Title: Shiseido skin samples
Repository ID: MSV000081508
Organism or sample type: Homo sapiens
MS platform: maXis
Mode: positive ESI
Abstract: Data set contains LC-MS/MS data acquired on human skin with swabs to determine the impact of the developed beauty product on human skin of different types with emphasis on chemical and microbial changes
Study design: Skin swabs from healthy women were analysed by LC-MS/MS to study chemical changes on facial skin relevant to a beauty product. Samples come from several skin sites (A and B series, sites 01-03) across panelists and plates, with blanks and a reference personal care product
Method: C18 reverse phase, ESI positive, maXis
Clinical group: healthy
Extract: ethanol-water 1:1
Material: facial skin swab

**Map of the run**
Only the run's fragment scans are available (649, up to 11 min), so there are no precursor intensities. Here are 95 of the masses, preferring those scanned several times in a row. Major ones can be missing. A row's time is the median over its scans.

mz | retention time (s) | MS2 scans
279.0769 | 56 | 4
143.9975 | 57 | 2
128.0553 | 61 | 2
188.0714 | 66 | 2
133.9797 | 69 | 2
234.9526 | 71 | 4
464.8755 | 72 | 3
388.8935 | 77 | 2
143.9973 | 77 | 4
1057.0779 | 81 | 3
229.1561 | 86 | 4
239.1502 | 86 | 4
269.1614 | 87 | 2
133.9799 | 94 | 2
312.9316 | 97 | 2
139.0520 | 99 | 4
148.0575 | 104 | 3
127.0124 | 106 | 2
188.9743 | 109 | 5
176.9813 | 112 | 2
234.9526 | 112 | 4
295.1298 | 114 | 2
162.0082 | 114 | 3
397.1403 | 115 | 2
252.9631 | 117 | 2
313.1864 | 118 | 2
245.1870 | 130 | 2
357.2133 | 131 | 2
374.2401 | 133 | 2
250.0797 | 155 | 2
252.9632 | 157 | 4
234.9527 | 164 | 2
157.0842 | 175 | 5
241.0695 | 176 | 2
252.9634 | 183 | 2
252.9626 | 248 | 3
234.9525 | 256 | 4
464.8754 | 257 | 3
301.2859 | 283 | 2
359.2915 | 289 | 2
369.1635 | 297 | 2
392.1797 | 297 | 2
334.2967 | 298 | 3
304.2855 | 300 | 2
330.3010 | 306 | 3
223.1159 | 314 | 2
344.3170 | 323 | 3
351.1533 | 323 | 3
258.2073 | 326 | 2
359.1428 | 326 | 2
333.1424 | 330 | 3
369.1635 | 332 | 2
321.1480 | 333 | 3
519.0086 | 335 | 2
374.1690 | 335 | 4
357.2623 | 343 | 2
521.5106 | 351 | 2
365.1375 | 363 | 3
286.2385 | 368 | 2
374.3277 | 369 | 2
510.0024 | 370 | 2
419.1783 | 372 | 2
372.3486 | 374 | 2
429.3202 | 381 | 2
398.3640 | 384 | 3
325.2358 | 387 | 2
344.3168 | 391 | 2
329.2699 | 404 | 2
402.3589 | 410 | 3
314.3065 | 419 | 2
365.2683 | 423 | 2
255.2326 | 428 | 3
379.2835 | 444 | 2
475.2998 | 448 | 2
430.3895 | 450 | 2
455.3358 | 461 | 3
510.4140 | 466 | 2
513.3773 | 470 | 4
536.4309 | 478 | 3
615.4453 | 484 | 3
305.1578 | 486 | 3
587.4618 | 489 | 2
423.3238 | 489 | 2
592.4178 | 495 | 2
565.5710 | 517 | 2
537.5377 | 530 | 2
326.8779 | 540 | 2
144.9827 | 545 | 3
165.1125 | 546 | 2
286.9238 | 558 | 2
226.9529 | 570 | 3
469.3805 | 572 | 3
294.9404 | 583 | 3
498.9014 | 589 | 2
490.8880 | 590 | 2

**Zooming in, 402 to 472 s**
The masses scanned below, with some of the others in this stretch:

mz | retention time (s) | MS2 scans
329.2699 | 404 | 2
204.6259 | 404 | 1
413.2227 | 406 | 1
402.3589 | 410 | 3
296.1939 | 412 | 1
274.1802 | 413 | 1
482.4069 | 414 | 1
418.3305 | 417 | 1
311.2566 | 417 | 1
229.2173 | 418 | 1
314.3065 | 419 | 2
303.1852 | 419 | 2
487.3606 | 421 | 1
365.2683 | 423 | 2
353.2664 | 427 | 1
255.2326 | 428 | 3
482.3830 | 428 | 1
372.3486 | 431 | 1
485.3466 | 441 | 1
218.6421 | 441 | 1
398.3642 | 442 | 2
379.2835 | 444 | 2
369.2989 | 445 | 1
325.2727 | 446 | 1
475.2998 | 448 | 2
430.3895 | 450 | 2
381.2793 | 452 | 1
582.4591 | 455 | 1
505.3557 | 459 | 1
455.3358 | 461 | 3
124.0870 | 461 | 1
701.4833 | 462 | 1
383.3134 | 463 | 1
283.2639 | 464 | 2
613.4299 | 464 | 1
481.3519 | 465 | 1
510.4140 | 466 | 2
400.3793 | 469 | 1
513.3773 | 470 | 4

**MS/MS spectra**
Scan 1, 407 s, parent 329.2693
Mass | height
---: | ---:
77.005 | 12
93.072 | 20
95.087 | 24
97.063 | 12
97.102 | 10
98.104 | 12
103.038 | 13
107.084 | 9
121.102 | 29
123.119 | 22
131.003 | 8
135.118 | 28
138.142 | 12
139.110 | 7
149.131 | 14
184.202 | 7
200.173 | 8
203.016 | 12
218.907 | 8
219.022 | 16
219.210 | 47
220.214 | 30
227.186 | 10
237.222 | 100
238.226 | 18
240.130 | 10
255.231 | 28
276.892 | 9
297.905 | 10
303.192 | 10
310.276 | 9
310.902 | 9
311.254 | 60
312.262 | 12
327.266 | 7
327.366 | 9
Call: The ion is C19H37O4+.
Assigned peaks: 255.231 = C16H31O2+ loss of C3H6O2; 237.222 = C16H29O+ loss of C3H8O3; 219.210 = C16H27+; 135.118 = C10H15+; 121.102 = C9H13+; 103.038 = C4H7O3+; 97.102 = C7H13+; 97.063 = C6H9O+; 95.087 = C7H11+; 93.072 = C7H9+

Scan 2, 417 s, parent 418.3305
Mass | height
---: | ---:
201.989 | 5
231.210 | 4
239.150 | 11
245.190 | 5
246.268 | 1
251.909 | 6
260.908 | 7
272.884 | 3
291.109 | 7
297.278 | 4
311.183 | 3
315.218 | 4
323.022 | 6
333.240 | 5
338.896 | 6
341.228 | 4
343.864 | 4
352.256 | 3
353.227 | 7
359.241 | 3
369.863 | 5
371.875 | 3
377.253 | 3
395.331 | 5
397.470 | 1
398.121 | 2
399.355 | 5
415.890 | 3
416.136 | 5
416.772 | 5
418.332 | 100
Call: Best ion formula, uncertain: C26H44NO3+.

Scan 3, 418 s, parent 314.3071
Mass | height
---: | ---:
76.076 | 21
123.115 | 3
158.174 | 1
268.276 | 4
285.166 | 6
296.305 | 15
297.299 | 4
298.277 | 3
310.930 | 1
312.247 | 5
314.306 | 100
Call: C19H40NO2+; most likely C19H39NO2 as [M+H]+. No structure assigned.
Candidates for C19H39NO2 [M+H]+, with the chance of each: R-Palmitoyl-(2-methyl) Ethanolamide, CCCCCCCCCCCCCCCC(=O)NCC(C)O, p=0.14; other, p=0.86
Assigned peaks: 314.306 = precursor; 298.277 = C18H36NO2+ loss of CH4; 76.076 = C3H10NO+

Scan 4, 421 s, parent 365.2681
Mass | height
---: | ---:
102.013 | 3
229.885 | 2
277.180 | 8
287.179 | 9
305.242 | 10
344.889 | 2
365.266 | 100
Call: Tentatively the lipid MG 17:1 (C20H38O4, [M+Na]+). Another ion of the same compound would help confirm this.
Assigned peaks: 365.266 = precursor; 305.242 = C18H34NaO2+ loss of C2H4O2; 277.180 = C15H26NaO3+ loss of C5H12O

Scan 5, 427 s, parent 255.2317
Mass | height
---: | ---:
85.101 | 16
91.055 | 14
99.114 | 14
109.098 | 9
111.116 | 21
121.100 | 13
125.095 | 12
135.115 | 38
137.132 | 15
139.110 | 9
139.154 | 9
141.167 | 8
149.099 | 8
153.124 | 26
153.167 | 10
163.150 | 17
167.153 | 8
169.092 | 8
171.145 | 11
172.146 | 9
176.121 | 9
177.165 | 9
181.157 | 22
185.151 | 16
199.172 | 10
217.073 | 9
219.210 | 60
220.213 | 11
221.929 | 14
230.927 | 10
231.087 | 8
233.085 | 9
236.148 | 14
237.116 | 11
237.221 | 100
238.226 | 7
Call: The ion is C16H31O2+.
Assigned peaks: 237.221 = C16H29O+ loss of H2O; 219.210 = C16H27+ loss of 2 H2O; 199.172 = C12H23O2+ loss of C4H8; 181.157 = C12H21O+ loss of C4H10O; 177.165 = C13H21+; 139.110 = C9H15O+; 137.132 = C10H17+; 125.095 = C8H13O+; 121.100 = C9H13+; 111.116 = C8H15+; 91.055 = C7H7+; 85.101 = C6H13+

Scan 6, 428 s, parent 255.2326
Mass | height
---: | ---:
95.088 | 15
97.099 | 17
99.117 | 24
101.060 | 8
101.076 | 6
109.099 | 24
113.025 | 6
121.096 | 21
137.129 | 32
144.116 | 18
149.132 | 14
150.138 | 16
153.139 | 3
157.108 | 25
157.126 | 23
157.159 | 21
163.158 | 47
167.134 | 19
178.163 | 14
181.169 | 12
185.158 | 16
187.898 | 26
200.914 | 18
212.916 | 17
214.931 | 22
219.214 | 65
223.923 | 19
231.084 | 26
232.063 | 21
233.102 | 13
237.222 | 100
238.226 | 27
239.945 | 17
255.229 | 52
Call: The ion is C16H31O2+. Much of the strong signal is not assigned to this ion.

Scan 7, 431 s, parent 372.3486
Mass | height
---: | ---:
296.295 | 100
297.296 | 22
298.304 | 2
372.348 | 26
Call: The ion is C22H46NO3+.
Assigned peaks: 372.348 = precursor; 296.295 = C19H38NO+ loss of C3H8O2

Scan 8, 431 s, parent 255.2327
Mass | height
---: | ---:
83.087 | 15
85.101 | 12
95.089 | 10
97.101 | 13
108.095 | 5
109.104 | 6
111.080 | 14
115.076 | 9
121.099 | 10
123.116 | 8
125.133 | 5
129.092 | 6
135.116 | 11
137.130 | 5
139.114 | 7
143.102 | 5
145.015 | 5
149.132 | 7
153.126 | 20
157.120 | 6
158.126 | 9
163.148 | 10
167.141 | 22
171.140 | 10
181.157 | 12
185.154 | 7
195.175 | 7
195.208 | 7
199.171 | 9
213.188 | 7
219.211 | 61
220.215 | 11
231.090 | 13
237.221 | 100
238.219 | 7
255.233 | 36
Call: The ion is C16H31O2+.
Assigned peaks: 255.233 = precursor; 237.221 = C16H29O+ loss of H2O; 219.211 = C16H27+ loss of 2 H2O; 199.171 = C12H23O2+ loss of C4H8; 195.175 = C13H23O+ loss of C3H8O; 185.154 = C11H21O2+ loss of C5H10; 181.157 = C12H21O+ loss of C4H10O; 153.126 = C10H17O+; 139.114 = C9H15O+; 135.116 = C10H15+; 129.092 = C7H13O2+; 125.133 = C9H17+; 123.116 = C9H15+; 115.076 = C6H11O2+; 111.080 = C7H11O+; 97.101 = C7H13+; 85.101 = C6H13+; 83.087 = C6H11+

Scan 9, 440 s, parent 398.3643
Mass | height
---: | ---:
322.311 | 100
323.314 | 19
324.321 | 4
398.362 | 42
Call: The ion is C24H48NO3+.
Assigned peaks: 398.362 = precursor; 322.311 = C21H40NO+ loss of C3H8O2

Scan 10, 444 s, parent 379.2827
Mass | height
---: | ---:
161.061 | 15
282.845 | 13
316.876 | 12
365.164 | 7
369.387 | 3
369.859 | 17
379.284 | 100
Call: The ion is C21H40NaO4+. Another ion of the same compound would help confirm this.

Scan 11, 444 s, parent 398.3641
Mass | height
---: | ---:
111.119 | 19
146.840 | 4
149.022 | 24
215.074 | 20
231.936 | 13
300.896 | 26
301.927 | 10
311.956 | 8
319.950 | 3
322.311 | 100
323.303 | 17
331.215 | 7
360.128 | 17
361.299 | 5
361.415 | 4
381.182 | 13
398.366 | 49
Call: The ion is C24H48NO3+. This scan alone may not settle the call.

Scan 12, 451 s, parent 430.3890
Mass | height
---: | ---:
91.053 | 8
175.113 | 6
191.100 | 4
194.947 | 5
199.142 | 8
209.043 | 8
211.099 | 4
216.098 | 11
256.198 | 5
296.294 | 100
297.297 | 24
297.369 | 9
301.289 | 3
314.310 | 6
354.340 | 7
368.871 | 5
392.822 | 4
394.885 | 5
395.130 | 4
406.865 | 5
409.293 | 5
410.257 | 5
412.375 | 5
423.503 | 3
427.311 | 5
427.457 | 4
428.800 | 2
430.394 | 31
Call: Best ion formula, uncertain: C25H52NO4+.
Assigned peaks: 430.394 = precursor; 412.375 = C25H50NO3+ loss of H2O; 354.340 = C22H44NO2+ loss of C3H8O2; 296.294 = C19H38NO+; 175.113 = C12H15O+; 91.053 = C7H7+

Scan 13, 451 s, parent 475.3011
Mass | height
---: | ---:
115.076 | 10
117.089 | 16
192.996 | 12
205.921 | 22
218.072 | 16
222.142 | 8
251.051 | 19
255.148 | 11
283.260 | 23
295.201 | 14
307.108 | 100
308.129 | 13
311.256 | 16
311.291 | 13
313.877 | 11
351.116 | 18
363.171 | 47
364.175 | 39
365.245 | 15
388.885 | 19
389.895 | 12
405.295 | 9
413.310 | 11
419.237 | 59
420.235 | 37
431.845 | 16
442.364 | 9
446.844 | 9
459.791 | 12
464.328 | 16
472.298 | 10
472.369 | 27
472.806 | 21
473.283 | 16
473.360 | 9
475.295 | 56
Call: The ion is C28H44O4P+. This scan alone may not settle the call.

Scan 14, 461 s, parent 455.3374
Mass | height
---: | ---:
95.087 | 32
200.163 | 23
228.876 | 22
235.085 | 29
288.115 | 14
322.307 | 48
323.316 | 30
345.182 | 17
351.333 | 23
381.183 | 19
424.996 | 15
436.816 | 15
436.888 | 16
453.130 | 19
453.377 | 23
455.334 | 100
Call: Best ion formula, uncertain: C24H48NaO6+. Another ion of the same compound would help confirm this.

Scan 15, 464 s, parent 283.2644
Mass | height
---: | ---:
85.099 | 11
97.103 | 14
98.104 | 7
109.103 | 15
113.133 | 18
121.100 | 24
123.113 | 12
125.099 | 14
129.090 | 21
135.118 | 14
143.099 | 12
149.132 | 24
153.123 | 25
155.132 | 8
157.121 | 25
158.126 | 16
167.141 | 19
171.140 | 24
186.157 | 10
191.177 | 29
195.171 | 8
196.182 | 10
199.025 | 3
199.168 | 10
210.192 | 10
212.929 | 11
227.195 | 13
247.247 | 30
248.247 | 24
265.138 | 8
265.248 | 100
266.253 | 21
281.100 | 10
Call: Best ion formula, uncertain: C18H35O2+. Much of the strong signal is not assigned to this ion.

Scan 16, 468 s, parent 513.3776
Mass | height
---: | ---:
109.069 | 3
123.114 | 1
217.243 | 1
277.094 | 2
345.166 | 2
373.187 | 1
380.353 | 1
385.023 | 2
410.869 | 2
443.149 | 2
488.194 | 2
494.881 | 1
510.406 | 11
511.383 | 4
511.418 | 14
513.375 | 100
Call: The ion is C27H54NaO7+. Another ion of the same compound would help confirm this.

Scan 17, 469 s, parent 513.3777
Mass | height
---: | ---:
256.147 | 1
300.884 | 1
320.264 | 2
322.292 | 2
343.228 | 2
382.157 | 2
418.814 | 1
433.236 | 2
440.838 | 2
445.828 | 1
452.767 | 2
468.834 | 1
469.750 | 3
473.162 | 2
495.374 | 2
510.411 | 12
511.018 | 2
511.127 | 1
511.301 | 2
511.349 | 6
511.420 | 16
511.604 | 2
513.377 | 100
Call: The ion is C27H54NaO7+. Another ion of the same compound would help confirm this.

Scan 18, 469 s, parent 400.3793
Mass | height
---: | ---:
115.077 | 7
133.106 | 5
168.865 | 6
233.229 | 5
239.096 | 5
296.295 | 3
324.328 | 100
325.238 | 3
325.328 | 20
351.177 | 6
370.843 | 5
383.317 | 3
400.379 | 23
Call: Best ion formula, uncertain: C24H50NO3+.
Assigned peaks: 400.379 = precursor; 324.328 = C21H42NO+ loss of C3H8O2; 115.077 = C6H11O2+

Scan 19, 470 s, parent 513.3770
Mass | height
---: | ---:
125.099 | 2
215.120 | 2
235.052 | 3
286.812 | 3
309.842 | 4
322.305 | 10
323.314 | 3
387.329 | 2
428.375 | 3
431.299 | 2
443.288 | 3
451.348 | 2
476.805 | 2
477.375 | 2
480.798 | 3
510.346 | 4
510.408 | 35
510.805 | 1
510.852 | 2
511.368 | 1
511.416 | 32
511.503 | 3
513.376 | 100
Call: The ion is C27H54NaO7+. Another ion of the same compound would help confirm this.

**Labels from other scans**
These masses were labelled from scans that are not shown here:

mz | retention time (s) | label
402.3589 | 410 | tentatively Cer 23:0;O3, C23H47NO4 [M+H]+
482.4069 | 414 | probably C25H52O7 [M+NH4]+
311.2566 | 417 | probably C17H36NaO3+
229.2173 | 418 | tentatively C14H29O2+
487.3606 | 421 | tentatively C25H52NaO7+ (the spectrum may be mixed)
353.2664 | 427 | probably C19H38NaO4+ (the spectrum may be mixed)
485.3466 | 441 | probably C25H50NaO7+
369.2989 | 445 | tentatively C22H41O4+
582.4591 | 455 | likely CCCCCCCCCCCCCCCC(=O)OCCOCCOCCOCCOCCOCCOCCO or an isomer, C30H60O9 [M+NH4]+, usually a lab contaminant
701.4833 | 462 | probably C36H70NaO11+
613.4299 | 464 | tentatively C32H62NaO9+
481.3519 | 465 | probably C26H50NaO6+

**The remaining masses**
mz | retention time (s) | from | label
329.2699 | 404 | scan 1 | C19H37O4+
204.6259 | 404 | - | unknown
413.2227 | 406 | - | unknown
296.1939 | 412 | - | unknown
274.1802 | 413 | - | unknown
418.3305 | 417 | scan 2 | tentatively C26H44NO3+
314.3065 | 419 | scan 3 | probably C19H39NO2 [M+H]+
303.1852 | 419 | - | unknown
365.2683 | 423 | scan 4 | tentatively MG 17:1, C20H38O4 [M+Na]+
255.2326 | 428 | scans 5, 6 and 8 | C16H31O2+
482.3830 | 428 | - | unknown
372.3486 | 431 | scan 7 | C22H46NO3+
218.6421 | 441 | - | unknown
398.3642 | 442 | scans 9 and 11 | C24H48NO3+
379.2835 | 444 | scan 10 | probably C21H40NaO4+
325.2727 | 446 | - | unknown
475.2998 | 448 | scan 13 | probably C28H44O4P+
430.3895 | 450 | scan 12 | tentatively C25H52NO4+
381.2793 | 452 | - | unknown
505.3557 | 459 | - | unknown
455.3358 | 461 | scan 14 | tentatively C24H48NaO6+
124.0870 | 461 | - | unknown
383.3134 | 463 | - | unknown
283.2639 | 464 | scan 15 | tentatively C18H35O2+ (the spectrum may be mixed)
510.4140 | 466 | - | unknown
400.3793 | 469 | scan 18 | tentatively C24H50NO3+
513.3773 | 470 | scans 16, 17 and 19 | probably C27H54NaO7+